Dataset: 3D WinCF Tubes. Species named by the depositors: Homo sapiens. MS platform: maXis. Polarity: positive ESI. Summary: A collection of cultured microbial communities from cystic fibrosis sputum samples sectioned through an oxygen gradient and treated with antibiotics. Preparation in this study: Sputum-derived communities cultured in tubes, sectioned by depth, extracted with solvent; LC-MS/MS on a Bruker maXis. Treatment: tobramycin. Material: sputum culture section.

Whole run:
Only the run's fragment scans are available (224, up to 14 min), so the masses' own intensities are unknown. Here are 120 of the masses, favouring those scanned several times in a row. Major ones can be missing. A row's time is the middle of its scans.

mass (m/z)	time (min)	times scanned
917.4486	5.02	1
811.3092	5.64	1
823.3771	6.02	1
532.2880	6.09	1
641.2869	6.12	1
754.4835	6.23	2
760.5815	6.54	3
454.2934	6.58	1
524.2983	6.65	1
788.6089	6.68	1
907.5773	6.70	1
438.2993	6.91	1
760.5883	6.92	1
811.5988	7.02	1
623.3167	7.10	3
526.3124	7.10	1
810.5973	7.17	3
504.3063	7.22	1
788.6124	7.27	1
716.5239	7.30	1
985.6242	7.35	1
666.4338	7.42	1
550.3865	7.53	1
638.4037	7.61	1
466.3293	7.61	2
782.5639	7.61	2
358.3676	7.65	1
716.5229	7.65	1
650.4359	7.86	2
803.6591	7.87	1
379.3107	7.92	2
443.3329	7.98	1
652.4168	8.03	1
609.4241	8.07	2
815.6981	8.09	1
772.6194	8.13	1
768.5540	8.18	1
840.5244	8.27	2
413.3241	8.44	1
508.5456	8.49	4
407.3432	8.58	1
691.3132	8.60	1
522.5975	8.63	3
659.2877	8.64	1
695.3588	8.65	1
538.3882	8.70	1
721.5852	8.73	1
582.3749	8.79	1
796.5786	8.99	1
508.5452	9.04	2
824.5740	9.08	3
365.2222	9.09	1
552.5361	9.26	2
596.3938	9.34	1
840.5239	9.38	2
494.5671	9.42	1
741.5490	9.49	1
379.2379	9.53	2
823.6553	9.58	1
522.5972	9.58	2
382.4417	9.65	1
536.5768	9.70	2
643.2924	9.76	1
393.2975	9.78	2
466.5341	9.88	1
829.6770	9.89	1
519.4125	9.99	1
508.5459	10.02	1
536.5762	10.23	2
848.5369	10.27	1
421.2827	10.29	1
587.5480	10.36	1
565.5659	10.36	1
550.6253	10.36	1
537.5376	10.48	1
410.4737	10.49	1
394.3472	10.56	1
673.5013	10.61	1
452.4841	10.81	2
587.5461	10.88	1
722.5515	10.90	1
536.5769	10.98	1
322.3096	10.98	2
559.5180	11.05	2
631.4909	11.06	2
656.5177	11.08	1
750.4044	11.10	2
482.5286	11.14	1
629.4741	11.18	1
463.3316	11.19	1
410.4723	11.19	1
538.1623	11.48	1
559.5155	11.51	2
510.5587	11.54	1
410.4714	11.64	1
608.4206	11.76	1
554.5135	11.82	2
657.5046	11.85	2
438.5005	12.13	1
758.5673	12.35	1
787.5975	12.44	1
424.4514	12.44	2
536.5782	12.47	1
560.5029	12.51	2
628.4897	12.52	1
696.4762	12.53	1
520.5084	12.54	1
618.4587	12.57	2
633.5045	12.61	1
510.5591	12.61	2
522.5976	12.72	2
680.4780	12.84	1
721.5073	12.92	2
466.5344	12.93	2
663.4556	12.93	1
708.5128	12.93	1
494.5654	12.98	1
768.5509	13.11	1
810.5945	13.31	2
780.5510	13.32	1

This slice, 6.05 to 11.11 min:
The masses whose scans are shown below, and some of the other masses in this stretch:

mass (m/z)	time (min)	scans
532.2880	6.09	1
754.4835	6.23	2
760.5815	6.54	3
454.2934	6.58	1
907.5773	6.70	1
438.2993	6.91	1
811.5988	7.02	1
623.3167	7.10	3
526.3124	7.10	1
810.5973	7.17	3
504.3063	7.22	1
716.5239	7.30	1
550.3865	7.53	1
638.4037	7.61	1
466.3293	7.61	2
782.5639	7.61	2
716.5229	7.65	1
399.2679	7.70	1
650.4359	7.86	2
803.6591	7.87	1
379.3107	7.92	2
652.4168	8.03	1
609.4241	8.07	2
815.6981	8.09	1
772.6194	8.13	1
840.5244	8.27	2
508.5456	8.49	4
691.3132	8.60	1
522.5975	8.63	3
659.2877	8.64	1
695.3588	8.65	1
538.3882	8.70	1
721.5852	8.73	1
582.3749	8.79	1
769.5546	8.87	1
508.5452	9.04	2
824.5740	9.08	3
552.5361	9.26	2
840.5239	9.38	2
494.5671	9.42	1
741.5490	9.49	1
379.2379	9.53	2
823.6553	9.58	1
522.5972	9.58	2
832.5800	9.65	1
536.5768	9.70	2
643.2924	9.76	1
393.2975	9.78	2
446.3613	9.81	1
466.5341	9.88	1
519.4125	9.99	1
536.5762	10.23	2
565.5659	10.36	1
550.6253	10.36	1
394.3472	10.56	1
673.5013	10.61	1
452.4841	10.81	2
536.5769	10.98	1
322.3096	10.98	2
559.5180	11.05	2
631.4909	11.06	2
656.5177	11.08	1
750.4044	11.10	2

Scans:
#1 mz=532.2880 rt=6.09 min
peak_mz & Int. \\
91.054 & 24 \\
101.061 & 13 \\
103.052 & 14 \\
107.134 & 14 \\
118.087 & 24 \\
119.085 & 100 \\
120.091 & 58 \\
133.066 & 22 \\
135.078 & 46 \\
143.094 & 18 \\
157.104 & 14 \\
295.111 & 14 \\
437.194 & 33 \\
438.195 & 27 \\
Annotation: Low-mass fragments fit 91.054 C7H7+. Commonly read as 91.054 (benzyl or tropylium), though other structures fit.

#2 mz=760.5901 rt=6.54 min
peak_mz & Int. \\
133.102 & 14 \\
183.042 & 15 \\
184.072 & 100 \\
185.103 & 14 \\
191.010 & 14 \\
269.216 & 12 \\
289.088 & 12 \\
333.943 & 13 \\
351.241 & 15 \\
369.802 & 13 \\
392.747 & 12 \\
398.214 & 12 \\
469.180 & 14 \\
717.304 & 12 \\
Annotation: Ion formula probably C42H83NO8P+. A better scan would help confirm this.

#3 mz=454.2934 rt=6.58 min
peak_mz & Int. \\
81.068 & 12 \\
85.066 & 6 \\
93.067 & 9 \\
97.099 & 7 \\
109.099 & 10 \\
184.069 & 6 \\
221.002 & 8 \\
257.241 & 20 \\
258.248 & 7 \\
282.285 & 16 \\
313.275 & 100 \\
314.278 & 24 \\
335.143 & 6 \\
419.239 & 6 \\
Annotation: Composition C21H45NO7P+; not identified further. Confidence 0.95. Likely class: Glycerophospholipids.
Peak formulas, by exact mass:
- m/z 313.275 C19H37O3+

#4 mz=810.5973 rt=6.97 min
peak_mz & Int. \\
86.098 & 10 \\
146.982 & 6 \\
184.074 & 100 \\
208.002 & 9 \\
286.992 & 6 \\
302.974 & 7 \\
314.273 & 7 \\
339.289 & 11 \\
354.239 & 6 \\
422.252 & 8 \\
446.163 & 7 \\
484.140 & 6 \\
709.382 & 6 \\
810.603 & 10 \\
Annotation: Likely the lipid PC 38:4 (C46H84NO8P, [M+H]+). Confidence 0.74.
Peak formulas, by exact mass:
- m/z 146.982 C4H4O4P+
- m/z 286.992 C10H8O8P+
- m/z 339.289 C21H39O3+
- m/z 810.603 precursor

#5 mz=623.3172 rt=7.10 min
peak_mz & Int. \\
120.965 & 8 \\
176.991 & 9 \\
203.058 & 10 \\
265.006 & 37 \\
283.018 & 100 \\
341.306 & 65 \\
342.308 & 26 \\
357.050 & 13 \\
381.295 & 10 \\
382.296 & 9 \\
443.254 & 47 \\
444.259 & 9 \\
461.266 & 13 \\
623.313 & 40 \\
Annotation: A weak lead: LPI 18:0, C27H53O12P, [M+Na]+. Confidence 0.64.
Peak formulas, by exact mass:
- m/z 176.991 C3H7NaO5P+
- m/z 341.306 C21H41O3+
- m/z 381.295 C21H42NaO4+
- m/z 443.254 C21H41NaO6P+
- m/z 623.313 precursor

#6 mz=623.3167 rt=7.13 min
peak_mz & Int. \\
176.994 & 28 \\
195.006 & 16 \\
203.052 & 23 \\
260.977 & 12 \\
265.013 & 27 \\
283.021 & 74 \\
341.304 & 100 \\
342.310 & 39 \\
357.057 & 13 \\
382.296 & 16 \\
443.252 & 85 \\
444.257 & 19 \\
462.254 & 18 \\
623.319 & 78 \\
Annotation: A weak lead: LPI 18:0, C27H53O12P, [M+Na]+. Confidence 0.64.
Peak formulas, by exact mass:
- m/z 203.052 C6H12NaO6+
- m/z 341.304 C21H41O3+
- m/z 443.252 C21H41NaO6P+
- m/z 623.319 precursor

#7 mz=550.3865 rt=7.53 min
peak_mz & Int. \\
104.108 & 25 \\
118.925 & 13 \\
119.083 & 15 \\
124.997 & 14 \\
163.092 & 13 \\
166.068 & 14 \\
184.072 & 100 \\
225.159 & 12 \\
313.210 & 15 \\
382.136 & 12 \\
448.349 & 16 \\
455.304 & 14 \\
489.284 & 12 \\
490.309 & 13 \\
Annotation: [M+H]+ of LPC 20:1, C28H56NO7P (rule-based lipid annotation).
Peak formulas, by exact mass:
- m/z 104.108 C5H14NO+
- m/z 225.159 C10H26O3P+

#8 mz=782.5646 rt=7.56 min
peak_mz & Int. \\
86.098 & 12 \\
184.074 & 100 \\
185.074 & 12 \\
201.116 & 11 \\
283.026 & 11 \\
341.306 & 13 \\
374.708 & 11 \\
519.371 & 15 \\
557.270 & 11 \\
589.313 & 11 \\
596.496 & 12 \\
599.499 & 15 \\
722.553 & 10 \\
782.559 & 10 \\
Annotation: Likely the lipid PC 36:4 (C44H80NO8P, [M+H]+). A better scan would help confirm this. Confidence 0.82.
Peak formulas, by exact mass:
- m/z 596.496 C32H71NO6P+
- m/z 599.499 C39H67O4+
- m/z 782.559 precursor

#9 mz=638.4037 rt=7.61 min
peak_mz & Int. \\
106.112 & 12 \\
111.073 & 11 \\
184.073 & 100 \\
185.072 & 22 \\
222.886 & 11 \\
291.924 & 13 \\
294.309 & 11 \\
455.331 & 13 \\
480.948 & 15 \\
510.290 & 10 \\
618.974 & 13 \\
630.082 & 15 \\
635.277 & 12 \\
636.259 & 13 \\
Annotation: Tentative formulas, best first: C31H61NO10P+ 0.10.

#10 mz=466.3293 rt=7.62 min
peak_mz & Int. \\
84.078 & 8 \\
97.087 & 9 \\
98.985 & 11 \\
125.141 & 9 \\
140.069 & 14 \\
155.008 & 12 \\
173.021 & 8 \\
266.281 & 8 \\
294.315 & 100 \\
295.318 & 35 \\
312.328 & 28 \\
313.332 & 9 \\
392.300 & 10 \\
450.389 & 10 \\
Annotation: A weak lead: LPE O-18:1, C23H48NO6P, [M+H]+. Confidence 0.57.
Peak formulas, by exact mass:
- m/z 98.985 H4O4P+
- m/z 140.069 C7H10NO2+
- m/z 173.021 C3H10O6P+
- m/z 266.281 C18H36N+
- m/z 294.315 C20H40N+
- m/z 312.328 C20H42NO+

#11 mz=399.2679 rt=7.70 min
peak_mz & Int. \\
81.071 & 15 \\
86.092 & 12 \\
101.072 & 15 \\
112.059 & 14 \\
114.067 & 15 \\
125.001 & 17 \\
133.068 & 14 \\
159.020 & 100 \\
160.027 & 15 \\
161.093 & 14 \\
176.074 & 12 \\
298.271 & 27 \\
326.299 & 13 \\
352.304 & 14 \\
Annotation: Low-mass fragments fit 101.072 C4H9N2O+.

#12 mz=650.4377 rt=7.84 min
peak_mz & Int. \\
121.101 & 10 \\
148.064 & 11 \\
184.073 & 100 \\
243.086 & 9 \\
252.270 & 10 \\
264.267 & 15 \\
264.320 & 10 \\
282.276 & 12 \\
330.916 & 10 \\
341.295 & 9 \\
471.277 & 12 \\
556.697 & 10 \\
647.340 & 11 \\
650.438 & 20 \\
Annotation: A weak lead: PC 25:1;O, C33H64NO9P, [M+H]+. Confidence 0.64.
Peak formulas, by exact mass:
- m/z 121.101 C9H13+
- m/z 243.086 C11H15O6+
- m/z 264.267 C18H34N+
- m/z 282.276 C18H36NO+
- m/z 650.438 precursor

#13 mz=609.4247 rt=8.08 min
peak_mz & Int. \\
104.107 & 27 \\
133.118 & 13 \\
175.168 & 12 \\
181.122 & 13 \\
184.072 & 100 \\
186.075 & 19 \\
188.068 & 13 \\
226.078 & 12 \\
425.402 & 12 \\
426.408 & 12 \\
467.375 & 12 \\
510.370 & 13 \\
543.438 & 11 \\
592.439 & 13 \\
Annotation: A weak lead: PC 22:1, C30H58NO8P, [M+NH4]+. Confidence 0.60.
Peak formulas, by exact mass:
- m/z 104.107 C5H14NO+
- m/z 175.168 C10H23O2+
- m/z 181.122 C11H17O2+
- m/z 188.068 C4H15NO5P+
- m/z 510.370 C29H53NO4P+

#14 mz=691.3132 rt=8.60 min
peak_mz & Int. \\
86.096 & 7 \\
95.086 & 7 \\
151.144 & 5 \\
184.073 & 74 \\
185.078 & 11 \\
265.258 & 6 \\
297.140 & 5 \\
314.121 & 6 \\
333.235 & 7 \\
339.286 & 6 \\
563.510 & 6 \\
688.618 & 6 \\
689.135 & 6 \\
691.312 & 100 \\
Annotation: Low-mass fragments fit 95.086 C7H11+, 86.096 C5H12N+.

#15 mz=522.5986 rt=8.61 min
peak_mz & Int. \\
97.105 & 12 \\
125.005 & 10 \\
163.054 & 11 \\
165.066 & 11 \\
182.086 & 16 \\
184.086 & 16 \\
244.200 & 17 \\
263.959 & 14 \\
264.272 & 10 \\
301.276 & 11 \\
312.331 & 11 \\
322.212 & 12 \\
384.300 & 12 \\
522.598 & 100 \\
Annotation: Ion formula probably C36H76N+. A better scan would help confirm this. Much of the strong signal is not assigned to this ion.

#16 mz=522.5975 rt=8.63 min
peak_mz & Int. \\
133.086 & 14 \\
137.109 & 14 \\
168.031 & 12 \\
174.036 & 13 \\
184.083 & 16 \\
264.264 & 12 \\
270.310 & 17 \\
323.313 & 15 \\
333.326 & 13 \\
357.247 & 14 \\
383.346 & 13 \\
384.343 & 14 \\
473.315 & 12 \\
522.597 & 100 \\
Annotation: Ion formula probably C36H76N+. Much of the strong signal is not assigned to this ion.

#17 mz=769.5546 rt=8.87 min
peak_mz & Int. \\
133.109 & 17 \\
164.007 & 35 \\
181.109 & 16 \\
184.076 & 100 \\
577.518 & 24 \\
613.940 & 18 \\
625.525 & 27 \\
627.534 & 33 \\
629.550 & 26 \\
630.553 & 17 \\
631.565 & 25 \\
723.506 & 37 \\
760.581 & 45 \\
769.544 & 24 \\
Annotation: Ion formula probably C43H79NO8P+. The selected precursor is its M+1 isotope peak. Confidence 0.73.

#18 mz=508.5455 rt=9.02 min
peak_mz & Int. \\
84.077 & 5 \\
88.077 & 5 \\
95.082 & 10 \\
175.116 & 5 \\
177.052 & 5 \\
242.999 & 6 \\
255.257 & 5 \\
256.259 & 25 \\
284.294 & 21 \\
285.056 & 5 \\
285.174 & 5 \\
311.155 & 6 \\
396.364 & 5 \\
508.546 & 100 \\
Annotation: Ion formula probably C34H70NO+.

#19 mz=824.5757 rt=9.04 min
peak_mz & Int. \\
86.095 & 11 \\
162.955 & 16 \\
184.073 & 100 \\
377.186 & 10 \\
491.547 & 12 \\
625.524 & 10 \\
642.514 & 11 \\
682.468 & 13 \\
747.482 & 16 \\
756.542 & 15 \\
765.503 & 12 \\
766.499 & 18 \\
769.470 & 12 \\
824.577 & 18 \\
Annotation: Ion formula probably C46H83NO9P+. Confidence 0.57.
Peak formulas, by exact mass:
- m/z 86.095 C5H12N+
- m/z 765.503 C43H74O9P+ (loss of C3H9N)
- m/z 766.499 C42H73NO9P+ (loss of C4H10)
- m/z 824.577 precursor

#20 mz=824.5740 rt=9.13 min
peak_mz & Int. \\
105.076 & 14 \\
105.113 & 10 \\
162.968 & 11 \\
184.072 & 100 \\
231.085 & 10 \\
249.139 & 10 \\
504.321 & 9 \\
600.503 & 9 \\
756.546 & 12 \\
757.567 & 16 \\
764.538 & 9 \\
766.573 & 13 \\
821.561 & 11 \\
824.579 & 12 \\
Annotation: A weak lead: PC 38:5;O, C46H82NO9P, [M+H]+. A better scan would help confirm this. Confidence 0.66.
Peak formulas, by exact mass:
- m/z 231.085 C10H15O6+
- m/z 504.321 C29H47NO4P+
- m/z 756.546 C42H79NO8P+ (loss of C4H4O)
- m/z 757.567 C43H82O8P+ (loss of C3HNO)
- m/z 766.573 C44H81NO7P+ (loss of C2H2O2)
- m/z 824.579 precursor

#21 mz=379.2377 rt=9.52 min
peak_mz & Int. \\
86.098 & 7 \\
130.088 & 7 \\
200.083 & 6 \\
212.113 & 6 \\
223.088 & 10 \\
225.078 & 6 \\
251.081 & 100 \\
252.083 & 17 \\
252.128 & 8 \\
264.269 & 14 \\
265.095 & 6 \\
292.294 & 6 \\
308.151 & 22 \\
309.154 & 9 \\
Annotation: C24H31N2O2+; most likely C24H30N2O2 as [M+H]+. No structure assigned. Confidence 0.96. Likely class: Anthracenes.
Peak formulas, by exact mass:
- m/z 223.088 C14H11N2O+
- m/z 251.081 C15H11N2O2+
- m/z 265.095 C16H13N2O2+
Chance of each structure for C24H30N2O2 [M+H]+:
- 1,4-bis(pentylamino)anthracene-9,10-dione, CCCCCNc1ccc(NCCCCC)c2c1C(=O)c1ccccc1C2=O (29%)
- CCCCNc1ccc(N(C)CCC(C)C)c2c1C(=O)c1ccccc1C2=O (in silico) (3%)
- CCCCCNc1ccc(NCCC(C)C)c2c1C(=O)c1ccccc1C2=O (in silico) (3%)
- something else (65%)

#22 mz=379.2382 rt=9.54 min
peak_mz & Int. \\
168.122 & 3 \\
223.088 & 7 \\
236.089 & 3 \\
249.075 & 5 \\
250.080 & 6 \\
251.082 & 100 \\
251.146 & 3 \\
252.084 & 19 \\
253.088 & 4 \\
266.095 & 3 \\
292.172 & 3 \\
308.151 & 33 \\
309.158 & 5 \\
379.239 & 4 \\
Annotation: C24H31N2O2+; most likely C24H30N2O2 as [M+H]+. No structure assigned. A better scan would help confirm this. Confidence 0.90.
Peak formulas, by exact mass:
- m/z 251.082 C15H11N2O2+
- m/z 309.158 C19H21N2O2+ (loss of C5H10)
- m/z 379.239 precursor
Chance of each structure for C24H30N2O2 [M+H]+:
- 1,4-bis(pentylamino)anthracene-9,10-dione, CCCCCNc1ccc(NCCCCC)c2c1C(=O)c1ccccc1C2=O (24%)
- CCCCNc1ccc(N(C)CCC(C)C)c2c1C(=O)c1ccccc1C2=O (in silico) (3%)
- CCCCCNc1ccc(NCCC(C)C)c2c1C(=O)c1ccccc1C2=O (in silico) (3%)
- something else (70%)

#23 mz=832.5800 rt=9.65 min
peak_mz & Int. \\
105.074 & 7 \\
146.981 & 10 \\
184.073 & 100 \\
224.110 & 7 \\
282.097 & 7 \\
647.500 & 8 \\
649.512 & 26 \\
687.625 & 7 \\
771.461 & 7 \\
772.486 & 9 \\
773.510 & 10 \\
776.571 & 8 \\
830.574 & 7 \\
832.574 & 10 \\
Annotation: Likely the lipid PC 40:7 (C48H82NO8P, [M+H]+). Confidence 0.74.
Peak formulas, by exact mass:
- m/z 687.625 C45H83O4+
- m/z 773.510 C45H74O8P+ (loss of C3H9N)
- m/z 832.574 precursor

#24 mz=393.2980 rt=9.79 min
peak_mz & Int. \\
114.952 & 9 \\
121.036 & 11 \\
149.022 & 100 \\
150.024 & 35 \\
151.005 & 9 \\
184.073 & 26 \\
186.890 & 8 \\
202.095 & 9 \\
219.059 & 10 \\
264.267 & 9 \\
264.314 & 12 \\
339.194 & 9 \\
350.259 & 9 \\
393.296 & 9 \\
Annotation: Ion formula probably C22H42NaO4+. A better scan would help confirm this.

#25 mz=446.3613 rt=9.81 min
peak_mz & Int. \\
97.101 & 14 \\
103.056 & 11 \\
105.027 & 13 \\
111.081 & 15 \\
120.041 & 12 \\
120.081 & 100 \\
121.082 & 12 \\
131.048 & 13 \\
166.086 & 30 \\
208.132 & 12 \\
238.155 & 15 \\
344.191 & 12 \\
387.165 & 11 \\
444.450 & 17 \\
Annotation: C28H48NO3+; most likely C28H47NO3 as [M+H]+. No structure assigned. Confidence 0.94. Likely class: Carboxylic acids and derivatives.
Peak formulas, by exact mass:
- m/z 97.101 C7H13+
- m/z 111.081 C7H11O+
- m/z 120.081 C8H10N+
- m/z 131.048 C9H7O+
- m/z 166.086 C9H12NO2+
- m/z 208.132 C12H18NO2+
Chance of each structure for C28H47NO3 [M+H]+:
- 2-(nonadecanoylamino)-3-phenylpropanoic acid, CCCCCCCCCCCCCCCCCCC(=O)NC(Cc1ccccc1)C(=O)O (in silico) (5%)
- methyl (2S)-2-(octadecanoylamino)-3-phenylpropanoate, CCCCCCCCCCCCCCCCCC(=O)NC(Cc1ccccc1)C(=O)OC (in silico) (5%)
- something else (90%)

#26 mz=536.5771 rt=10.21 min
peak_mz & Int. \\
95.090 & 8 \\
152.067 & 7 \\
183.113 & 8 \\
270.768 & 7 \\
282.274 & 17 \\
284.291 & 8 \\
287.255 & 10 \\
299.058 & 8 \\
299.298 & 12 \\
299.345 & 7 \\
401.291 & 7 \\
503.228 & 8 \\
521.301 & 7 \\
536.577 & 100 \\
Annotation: Ion formula probably C36H74NO+. A better scan would help confirm this.

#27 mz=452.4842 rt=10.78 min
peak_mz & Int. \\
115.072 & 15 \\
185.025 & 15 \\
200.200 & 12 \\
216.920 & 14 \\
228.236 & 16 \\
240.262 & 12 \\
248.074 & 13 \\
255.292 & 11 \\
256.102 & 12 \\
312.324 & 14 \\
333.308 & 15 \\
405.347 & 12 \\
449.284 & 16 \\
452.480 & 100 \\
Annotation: Ion formula probably C30H62NO+. A better scan would help confirm this.

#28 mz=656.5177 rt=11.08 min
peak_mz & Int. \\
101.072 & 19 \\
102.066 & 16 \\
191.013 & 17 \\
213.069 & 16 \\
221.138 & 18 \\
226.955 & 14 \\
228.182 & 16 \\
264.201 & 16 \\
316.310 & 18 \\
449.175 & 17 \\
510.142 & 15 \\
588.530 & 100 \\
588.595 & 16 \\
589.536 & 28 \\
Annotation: Not annotated.

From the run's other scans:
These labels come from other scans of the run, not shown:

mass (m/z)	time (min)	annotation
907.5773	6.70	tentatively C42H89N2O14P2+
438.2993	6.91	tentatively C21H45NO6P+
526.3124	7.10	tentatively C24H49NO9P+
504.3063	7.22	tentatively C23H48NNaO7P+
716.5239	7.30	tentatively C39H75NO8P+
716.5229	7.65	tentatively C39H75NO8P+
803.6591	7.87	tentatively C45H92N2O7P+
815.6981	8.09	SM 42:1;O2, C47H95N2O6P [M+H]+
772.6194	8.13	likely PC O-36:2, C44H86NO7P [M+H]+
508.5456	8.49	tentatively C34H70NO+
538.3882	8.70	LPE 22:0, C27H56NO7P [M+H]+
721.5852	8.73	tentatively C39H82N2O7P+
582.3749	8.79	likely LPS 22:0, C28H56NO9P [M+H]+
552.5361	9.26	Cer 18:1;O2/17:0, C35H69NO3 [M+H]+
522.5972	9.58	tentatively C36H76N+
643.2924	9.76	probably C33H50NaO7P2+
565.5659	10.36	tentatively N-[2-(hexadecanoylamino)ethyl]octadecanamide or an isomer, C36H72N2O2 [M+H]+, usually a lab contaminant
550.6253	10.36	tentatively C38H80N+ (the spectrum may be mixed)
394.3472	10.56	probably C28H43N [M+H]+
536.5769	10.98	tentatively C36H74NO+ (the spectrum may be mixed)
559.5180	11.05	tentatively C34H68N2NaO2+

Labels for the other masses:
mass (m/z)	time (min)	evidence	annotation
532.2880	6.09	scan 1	not assigned
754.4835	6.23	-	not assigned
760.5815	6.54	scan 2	tentatively C42H83NO8P+
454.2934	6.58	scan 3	C21H45NO7P+
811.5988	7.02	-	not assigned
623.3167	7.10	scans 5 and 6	tentatively LPI 18:0, C27H53O12P [M+Na]+
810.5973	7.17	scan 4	likely PC 38:4, C46H84NO8P [M+H]+
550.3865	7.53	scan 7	LPC 20:1, C28H56NO7P [M+H]+
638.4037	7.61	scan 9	not assigned
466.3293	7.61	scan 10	tentatively LPE O-18:1, C23H48NO6P [M+H]+
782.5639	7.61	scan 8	likely PC 36:4, C44H80NO8P [M+H]+
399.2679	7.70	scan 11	not assigned
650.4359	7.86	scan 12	tentatively PC 25:1;O, C33H64NO9P [M+H]+
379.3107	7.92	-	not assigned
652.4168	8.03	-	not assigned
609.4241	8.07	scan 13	tentatively PC 22:1, C30H58NO8P [M+NH4]+
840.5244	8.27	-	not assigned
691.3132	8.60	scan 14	not assigned
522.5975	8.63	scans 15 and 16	tentatively C36H76N+ (the spectrum may be mixed)
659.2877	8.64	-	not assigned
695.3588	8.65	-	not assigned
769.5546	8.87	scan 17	perhaps an isotope peak of C43H79NO8P+
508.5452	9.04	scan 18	tentatively C34H70NO+
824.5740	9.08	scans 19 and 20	tentatively PC 38:5;O, C46H82NO9P [M+H]+
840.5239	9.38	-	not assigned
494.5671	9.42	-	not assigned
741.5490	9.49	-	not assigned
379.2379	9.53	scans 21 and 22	probably C24H30N2O2 [M+H]+
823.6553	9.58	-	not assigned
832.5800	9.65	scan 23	likely PC 40:7, C48H82NO8P [M+H]+
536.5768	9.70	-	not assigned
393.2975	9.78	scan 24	tentatively C22H42NaO4+
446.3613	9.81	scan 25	probably C28H47NO3 [M+H]+
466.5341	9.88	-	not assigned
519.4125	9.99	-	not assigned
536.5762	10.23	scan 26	tentatively C36H74NO+
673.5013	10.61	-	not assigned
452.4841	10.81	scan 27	tentatively C30H62NO+
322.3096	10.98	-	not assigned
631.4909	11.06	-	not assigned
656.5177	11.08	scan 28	not assigned
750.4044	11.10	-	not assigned